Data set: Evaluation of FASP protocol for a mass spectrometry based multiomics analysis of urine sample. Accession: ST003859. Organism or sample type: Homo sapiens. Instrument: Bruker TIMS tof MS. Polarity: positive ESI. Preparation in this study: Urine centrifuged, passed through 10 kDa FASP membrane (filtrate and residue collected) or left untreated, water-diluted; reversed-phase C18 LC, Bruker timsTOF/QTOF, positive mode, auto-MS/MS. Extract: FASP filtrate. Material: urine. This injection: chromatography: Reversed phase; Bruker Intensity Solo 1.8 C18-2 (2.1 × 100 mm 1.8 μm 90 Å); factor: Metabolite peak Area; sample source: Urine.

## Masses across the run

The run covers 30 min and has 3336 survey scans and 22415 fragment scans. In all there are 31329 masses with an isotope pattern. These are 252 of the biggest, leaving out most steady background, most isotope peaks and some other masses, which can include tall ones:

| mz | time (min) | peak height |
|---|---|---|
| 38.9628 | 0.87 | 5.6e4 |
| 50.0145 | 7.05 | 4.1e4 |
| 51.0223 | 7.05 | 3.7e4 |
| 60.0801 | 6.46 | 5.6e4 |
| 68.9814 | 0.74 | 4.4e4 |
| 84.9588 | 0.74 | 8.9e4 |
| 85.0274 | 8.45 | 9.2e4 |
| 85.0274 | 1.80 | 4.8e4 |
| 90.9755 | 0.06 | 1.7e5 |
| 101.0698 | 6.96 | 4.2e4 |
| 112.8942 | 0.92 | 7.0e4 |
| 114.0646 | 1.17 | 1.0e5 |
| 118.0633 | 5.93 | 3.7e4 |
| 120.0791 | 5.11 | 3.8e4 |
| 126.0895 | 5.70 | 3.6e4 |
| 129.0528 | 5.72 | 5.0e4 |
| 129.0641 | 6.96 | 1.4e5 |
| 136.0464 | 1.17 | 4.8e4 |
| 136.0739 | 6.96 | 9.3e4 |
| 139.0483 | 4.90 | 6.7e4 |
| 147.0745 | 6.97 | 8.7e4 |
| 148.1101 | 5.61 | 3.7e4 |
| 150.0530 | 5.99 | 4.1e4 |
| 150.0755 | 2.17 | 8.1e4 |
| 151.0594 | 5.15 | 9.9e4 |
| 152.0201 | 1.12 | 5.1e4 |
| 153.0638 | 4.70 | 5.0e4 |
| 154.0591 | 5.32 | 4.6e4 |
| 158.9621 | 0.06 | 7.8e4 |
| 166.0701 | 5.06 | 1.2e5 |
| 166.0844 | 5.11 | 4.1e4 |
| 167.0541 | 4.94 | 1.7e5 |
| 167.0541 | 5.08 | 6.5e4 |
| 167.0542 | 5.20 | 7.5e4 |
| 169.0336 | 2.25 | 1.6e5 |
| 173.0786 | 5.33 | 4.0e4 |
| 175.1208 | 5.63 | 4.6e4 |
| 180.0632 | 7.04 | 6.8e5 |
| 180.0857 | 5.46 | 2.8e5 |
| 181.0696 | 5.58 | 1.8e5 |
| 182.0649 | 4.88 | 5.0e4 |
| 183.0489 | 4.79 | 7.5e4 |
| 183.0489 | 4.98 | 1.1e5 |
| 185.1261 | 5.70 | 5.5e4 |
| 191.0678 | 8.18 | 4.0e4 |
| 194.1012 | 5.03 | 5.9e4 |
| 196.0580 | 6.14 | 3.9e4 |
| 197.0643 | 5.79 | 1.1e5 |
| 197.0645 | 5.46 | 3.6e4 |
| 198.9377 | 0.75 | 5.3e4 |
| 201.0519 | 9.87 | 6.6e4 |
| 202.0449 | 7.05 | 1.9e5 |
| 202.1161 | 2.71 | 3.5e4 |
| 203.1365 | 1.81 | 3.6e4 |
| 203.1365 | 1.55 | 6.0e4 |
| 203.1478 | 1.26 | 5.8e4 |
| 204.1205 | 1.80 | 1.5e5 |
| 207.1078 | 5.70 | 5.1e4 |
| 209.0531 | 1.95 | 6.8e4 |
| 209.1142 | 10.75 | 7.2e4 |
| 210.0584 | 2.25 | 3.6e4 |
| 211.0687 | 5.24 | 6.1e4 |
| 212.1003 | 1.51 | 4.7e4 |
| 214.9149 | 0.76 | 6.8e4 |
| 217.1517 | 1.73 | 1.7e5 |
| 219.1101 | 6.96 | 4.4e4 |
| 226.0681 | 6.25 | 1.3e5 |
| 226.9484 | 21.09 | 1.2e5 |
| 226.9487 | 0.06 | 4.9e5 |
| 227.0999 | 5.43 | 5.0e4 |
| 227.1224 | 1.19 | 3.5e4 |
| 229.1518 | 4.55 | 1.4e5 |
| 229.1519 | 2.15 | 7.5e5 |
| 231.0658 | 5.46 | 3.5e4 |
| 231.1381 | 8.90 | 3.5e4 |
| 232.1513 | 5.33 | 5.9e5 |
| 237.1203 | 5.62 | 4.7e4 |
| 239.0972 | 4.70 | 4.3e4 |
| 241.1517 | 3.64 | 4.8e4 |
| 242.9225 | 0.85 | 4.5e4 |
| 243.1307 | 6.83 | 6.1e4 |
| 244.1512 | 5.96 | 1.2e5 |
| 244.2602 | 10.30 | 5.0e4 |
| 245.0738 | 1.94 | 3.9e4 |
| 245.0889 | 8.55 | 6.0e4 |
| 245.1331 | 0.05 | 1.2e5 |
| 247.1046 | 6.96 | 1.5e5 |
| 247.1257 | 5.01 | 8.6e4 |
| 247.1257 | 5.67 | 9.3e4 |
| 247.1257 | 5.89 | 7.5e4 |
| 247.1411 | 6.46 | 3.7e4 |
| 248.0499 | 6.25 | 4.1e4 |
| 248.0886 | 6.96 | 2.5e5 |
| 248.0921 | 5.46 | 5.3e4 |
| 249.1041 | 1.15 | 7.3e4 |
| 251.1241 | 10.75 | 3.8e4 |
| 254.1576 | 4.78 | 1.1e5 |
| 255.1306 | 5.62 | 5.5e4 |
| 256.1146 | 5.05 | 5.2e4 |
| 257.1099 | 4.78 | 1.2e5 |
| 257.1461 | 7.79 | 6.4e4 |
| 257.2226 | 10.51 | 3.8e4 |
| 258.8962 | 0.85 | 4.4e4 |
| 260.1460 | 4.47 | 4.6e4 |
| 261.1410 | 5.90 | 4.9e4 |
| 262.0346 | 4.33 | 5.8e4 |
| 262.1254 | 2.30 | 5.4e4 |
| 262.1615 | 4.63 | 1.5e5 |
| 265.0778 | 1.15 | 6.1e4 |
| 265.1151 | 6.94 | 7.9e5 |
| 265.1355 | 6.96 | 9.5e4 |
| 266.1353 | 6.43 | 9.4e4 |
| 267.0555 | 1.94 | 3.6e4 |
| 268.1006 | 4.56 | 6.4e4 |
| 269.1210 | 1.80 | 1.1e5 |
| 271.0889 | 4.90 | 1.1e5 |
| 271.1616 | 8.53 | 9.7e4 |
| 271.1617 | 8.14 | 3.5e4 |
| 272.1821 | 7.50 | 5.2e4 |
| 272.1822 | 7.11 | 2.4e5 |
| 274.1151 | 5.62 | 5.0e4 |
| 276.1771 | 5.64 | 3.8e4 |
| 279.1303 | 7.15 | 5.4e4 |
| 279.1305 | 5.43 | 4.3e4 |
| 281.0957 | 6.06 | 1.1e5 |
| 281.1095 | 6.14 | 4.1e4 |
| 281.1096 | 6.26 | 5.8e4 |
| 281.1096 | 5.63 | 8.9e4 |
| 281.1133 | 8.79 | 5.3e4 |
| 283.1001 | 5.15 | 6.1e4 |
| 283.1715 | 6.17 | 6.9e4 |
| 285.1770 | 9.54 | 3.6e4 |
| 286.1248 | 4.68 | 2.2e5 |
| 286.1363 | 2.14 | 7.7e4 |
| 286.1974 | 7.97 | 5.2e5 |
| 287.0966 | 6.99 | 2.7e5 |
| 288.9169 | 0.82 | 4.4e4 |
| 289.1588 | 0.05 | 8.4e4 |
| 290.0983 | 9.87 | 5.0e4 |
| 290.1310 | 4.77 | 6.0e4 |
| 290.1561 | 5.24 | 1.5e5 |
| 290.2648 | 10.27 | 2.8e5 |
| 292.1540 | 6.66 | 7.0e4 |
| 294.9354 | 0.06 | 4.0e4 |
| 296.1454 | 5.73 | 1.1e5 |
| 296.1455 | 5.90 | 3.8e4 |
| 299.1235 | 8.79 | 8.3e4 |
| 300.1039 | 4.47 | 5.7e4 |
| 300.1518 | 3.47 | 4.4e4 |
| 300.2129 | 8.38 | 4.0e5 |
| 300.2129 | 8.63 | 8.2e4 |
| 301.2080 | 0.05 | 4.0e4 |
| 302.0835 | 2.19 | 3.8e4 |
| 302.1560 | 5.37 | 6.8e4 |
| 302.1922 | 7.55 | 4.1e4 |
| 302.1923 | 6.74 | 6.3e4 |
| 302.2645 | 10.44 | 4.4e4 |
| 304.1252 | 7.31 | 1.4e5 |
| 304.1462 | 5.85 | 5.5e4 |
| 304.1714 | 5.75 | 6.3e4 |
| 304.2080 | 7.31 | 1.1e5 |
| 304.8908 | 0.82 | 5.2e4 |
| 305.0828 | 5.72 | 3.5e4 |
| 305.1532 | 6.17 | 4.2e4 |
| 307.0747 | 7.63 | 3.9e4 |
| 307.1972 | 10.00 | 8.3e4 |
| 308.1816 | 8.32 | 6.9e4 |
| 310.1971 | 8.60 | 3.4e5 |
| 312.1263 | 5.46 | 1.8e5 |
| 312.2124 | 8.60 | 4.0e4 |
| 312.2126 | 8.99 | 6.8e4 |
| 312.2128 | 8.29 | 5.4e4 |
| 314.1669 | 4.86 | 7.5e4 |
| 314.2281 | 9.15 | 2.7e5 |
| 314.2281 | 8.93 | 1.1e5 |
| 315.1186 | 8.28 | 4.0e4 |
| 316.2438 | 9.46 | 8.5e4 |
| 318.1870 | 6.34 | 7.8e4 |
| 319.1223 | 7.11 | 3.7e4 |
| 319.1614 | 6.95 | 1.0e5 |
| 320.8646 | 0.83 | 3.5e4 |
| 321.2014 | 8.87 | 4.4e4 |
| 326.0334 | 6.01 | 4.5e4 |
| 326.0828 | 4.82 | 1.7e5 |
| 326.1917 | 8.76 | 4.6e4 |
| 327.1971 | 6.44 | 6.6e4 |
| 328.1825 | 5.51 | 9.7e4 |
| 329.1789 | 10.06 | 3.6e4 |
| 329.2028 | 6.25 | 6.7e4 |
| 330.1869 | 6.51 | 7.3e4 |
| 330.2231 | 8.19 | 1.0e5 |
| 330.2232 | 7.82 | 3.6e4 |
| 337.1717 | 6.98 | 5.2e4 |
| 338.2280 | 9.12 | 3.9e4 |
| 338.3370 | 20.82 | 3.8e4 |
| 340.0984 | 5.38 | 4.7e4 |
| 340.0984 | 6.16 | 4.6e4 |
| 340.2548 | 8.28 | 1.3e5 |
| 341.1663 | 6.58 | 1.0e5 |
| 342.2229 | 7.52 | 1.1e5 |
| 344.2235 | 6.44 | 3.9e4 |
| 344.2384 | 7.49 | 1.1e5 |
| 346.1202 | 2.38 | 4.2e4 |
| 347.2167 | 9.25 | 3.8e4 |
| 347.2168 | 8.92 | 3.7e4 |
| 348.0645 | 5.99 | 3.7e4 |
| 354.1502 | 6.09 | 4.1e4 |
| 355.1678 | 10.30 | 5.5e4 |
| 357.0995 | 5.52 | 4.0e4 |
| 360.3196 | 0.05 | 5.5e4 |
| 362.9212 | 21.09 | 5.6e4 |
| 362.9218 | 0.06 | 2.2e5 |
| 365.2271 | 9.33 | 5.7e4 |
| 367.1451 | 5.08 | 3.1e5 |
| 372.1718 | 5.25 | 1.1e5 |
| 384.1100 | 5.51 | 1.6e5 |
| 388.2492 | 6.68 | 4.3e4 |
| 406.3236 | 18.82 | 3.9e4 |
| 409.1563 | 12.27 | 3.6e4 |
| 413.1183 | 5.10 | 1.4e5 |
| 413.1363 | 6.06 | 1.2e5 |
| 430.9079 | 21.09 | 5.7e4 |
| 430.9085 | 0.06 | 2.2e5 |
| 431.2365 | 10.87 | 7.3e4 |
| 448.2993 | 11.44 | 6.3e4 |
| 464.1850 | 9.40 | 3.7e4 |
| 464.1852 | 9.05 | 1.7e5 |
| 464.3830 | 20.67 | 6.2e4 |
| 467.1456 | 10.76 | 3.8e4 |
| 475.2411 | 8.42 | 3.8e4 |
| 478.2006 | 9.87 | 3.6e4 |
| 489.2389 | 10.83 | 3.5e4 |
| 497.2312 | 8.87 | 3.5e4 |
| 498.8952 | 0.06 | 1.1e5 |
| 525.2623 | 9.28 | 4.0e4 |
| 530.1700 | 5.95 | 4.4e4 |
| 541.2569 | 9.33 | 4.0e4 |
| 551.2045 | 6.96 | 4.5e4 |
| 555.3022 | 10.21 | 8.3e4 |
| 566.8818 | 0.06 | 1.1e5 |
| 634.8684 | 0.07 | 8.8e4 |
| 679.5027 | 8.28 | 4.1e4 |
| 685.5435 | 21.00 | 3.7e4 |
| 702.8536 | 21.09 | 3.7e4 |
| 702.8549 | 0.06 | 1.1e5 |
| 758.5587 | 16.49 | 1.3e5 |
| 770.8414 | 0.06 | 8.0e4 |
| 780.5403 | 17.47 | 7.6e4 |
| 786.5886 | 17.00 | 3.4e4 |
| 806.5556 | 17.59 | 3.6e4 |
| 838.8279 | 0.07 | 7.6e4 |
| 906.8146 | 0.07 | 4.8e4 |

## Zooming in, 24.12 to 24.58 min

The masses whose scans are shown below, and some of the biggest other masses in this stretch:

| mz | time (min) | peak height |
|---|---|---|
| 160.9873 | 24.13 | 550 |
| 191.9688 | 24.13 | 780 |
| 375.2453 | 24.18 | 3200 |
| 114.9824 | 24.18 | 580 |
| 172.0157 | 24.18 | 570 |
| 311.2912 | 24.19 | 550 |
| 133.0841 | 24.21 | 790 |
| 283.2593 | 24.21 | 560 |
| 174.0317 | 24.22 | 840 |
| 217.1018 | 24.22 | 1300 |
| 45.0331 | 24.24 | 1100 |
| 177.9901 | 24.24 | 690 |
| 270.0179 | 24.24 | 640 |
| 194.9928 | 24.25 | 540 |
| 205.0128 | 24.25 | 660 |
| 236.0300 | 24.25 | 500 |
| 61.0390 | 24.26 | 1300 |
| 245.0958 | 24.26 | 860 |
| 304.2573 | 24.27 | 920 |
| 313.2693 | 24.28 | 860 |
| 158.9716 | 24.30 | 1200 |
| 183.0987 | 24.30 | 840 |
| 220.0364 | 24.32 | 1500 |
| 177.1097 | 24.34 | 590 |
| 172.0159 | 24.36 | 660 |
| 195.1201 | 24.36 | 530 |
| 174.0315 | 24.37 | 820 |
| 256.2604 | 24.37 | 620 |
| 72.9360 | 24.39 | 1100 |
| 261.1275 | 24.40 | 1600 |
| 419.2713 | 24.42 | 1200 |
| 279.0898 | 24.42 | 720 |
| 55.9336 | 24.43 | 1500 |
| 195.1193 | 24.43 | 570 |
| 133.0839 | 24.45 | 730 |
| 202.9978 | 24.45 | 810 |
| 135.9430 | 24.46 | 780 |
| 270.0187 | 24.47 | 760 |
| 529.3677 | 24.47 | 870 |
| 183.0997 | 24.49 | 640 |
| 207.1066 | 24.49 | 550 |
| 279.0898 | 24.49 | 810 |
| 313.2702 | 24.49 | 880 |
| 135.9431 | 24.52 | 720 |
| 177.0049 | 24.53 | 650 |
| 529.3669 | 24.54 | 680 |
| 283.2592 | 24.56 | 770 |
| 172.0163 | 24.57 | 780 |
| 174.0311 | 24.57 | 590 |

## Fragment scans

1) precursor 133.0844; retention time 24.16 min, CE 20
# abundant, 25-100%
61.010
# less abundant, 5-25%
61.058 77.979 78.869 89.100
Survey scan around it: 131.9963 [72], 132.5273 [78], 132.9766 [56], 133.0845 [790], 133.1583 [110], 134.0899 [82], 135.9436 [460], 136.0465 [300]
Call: Best ion formula, uncertain: C6H13O3+. Much of the strong signal is not assigned to this ion.

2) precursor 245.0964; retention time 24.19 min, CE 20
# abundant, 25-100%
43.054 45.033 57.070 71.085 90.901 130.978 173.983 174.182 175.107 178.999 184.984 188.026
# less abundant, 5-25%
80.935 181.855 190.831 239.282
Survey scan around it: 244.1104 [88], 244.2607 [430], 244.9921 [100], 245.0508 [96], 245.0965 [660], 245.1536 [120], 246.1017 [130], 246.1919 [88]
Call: Fragments with one fitting formula: 71.085 C5H11+, 57.070 C4H9+, 45.033 C2H5O+, 43.054 C3H7+. The spectrum may be mixed.

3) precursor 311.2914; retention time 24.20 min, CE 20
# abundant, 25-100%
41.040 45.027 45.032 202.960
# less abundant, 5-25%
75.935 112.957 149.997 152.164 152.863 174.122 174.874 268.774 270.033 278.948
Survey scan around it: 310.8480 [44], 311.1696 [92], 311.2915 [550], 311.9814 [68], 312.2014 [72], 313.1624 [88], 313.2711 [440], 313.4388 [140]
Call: Fragments with one fitting formula: 45.032 C2H5O+, 41.040 C3H5+.

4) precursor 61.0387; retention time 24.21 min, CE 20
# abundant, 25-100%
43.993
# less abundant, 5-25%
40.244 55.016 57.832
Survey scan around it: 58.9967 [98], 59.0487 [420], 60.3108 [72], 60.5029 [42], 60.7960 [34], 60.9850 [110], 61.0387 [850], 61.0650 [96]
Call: Best ion formula, uncertain: CH5N2O+. A better scan would help confirm this. Much of the strong signal is not assigned to this ion.

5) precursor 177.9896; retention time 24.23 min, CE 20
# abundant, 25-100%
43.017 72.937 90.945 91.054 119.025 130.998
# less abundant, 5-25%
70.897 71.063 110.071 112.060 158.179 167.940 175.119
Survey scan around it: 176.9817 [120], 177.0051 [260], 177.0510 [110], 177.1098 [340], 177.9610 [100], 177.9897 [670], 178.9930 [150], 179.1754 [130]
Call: Likely inorganic or metal-containing ion. A better scan would help confirm this. (p = 0.78)

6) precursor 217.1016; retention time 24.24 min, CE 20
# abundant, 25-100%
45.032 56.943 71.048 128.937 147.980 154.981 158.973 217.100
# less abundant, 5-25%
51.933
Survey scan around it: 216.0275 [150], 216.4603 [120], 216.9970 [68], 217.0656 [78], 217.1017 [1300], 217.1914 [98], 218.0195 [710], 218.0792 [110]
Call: Likely inorganic or metal-containing ion. A better scan would help confirm this. (p = 0.78)

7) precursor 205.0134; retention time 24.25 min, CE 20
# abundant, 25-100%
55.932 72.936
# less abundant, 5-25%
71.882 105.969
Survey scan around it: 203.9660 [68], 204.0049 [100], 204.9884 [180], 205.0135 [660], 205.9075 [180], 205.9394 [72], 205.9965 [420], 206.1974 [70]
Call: Likely inorganic or metal-containing ion. (p = 0.65)

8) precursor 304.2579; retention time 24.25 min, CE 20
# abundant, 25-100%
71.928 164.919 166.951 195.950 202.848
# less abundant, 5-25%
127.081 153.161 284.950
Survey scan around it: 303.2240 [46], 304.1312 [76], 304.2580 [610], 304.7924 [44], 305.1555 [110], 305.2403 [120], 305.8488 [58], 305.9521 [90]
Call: Best ion formula, uncertain: C18H35NNaO+. This ion alone may not settle the call. Much of the strong signal is not assigned to this ion.

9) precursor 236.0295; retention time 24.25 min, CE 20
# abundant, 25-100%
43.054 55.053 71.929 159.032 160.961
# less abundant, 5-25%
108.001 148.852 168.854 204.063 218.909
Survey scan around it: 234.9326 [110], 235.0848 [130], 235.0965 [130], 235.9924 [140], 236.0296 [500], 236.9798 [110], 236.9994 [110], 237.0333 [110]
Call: Fragments with one fitting formula: 55.053 C4H7+, 43.054 C3H7+.

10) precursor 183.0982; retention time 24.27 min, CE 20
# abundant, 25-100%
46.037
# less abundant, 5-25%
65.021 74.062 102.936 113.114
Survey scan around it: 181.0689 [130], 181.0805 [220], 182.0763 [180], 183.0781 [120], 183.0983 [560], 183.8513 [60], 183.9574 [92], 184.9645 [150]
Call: Best ion formula, uncertain: C10H15O3+. A better scan would help confirm this. Much of the strong signal is not assigned to this ion.

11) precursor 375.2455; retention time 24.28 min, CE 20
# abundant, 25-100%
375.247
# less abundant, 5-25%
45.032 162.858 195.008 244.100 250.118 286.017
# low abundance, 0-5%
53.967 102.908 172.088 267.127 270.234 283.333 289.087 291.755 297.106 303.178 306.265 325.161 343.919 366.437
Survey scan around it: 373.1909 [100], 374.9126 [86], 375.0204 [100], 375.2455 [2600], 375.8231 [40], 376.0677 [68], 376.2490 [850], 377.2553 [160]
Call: Best ion formula, uncertain: C21H36NaO4+. This ion alone may not settle the call.

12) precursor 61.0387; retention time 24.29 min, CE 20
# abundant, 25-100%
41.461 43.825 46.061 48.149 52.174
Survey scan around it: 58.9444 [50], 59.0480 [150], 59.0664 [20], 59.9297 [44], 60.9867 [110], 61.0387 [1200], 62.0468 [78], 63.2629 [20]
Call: Best ion formula, uncertain: CH5N2O+. A better scan would help confirm this. Much of the strong signal is not assigned to this ion.

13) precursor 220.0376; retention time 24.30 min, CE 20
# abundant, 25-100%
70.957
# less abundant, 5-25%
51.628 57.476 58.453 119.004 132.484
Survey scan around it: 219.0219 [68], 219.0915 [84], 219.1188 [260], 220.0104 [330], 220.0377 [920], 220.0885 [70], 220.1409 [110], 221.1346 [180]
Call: Likely inorganic or metal-containing ion. A better scan would help confirm this. (p = 0.78)

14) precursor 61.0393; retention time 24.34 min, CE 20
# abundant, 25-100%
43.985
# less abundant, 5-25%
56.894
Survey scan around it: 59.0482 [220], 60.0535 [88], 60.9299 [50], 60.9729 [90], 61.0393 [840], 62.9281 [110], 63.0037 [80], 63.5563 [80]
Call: Best ion formula, uncertain: CH5N2O+. A better scan would help confirm this. Much of the strong signal is not assigned to this ion.

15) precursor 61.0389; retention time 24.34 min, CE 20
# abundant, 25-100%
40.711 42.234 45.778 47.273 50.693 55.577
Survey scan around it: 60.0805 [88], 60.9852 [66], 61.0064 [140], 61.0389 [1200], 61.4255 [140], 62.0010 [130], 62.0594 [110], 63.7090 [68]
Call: Best ion formula, uncertain: CH5N2O+. A better scan would help confirm this. Much of the strong signal is not assigned to this ion.

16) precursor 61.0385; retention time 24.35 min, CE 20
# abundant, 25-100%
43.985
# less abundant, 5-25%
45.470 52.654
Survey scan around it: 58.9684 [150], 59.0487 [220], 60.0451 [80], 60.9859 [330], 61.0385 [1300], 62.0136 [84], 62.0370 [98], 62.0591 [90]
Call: Best ion formula, uncertain: CH5N2O+. A better scan would help confirm this. Much of the strong signal is not assigned to this ion.

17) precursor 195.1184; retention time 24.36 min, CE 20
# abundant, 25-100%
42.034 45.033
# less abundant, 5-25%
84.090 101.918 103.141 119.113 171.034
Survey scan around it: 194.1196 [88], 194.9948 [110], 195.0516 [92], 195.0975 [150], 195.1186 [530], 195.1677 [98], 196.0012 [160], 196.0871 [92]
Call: Unassigned. The spectrum may be mixed.

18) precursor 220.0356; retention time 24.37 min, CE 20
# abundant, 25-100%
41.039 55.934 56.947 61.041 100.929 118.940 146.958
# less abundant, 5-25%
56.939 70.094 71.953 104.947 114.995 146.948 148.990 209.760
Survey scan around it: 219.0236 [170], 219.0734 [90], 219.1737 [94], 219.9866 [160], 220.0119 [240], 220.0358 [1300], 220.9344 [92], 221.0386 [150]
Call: Likely inorganic or metal-containing ion. (p = 0.65)

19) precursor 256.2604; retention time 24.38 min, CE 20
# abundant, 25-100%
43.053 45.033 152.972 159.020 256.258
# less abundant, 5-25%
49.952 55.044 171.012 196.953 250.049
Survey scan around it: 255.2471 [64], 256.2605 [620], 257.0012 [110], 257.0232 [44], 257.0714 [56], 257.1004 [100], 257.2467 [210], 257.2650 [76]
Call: Fragments with one fitting formula: 45.033 C2H5O+, 43.053 C3H7+.

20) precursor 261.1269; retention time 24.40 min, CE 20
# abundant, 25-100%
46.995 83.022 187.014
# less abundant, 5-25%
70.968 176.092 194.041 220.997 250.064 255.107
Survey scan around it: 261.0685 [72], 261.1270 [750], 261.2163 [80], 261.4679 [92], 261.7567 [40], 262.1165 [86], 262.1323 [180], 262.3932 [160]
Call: Ion formula C10H22NaO6+; adduct and structure open. This ion alone may not settle the call. Much of the strong signal is not assigned to this ion.

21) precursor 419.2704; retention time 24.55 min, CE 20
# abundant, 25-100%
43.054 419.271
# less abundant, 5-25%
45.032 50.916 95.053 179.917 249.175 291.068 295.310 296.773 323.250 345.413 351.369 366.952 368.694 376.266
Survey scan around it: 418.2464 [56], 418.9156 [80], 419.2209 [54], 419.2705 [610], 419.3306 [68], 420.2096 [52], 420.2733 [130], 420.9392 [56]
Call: Mass differences fit HNCO to 376.266. Fragments with one fitting formula: 45.032 C2H5O+, 43.054 C3H7+.

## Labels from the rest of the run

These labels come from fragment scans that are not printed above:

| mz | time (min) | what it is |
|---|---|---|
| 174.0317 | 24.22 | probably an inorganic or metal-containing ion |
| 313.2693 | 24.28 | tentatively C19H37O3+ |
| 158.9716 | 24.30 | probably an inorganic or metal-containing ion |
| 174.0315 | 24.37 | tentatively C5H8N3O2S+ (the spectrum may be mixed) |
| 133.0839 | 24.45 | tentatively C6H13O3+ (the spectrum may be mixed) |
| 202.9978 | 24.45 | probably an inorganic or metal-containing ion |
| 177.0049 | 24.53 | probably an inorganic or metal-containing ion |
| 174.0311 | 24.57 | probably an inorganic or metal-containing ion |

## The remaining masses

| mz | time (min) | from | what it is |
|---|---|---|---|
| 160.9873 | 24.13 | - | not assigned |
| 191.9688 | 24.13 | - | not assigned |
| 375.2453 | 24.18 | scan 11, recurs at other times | tentatively C21H36NaO4+ (perhaps background, or a peak's tail) |
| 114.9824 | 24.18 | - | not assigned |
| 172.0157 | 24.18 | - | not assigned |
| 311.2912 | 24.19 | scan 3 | not assigned |
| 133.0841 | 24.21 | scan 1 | tentatively C6H13O3+ (the spectrum may be mixed) |
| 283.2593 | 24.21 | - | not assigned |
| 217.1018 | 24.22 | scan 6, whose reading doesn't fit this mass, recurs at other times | not assigned (perhaps background, or a peak's tail) |
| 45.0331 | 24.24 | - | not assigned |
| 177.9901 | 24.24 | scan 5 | probably an inorganic or metal-containing ion |
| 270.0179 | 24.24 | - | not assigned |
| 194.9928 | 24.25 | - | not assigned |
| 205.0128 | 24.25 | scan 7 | probably an inorganic or metal-containing ion |
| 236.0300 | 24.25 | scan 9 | not assigned |
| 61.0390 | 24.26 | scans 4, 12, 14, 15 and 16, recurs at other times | tentatively CH5N2O+ (the spectrum may be mixed) (perhaps background, or a peak's tail) |
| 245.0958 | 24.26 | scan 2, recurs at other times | not assigned (perhaps background, or a peak's tail) |
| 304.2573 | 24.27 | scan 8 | tentatively C18H35NNaO+ (the spectrum may be mixed) |
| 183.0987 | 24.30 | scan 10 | tentatively C10H15O3+ (the spectrum may be mixed) |
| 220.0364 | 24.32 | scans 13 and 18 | probably an inorganic or metal-containing ion |
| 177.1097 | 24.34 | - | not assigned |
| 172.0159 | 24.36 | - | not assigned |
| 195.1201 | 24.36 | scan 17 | not assigned |
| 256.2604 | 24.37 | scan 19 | not assigned |
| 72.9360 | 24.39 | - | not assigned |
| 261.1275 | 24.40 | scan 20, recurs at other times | probably C10H22NaO6+ (the spectrum may be mixed) (perhaps background, or a peak's tail) |
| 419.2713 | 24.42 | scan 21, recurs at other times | not assigned (perhaps background, or a peak's tail) |
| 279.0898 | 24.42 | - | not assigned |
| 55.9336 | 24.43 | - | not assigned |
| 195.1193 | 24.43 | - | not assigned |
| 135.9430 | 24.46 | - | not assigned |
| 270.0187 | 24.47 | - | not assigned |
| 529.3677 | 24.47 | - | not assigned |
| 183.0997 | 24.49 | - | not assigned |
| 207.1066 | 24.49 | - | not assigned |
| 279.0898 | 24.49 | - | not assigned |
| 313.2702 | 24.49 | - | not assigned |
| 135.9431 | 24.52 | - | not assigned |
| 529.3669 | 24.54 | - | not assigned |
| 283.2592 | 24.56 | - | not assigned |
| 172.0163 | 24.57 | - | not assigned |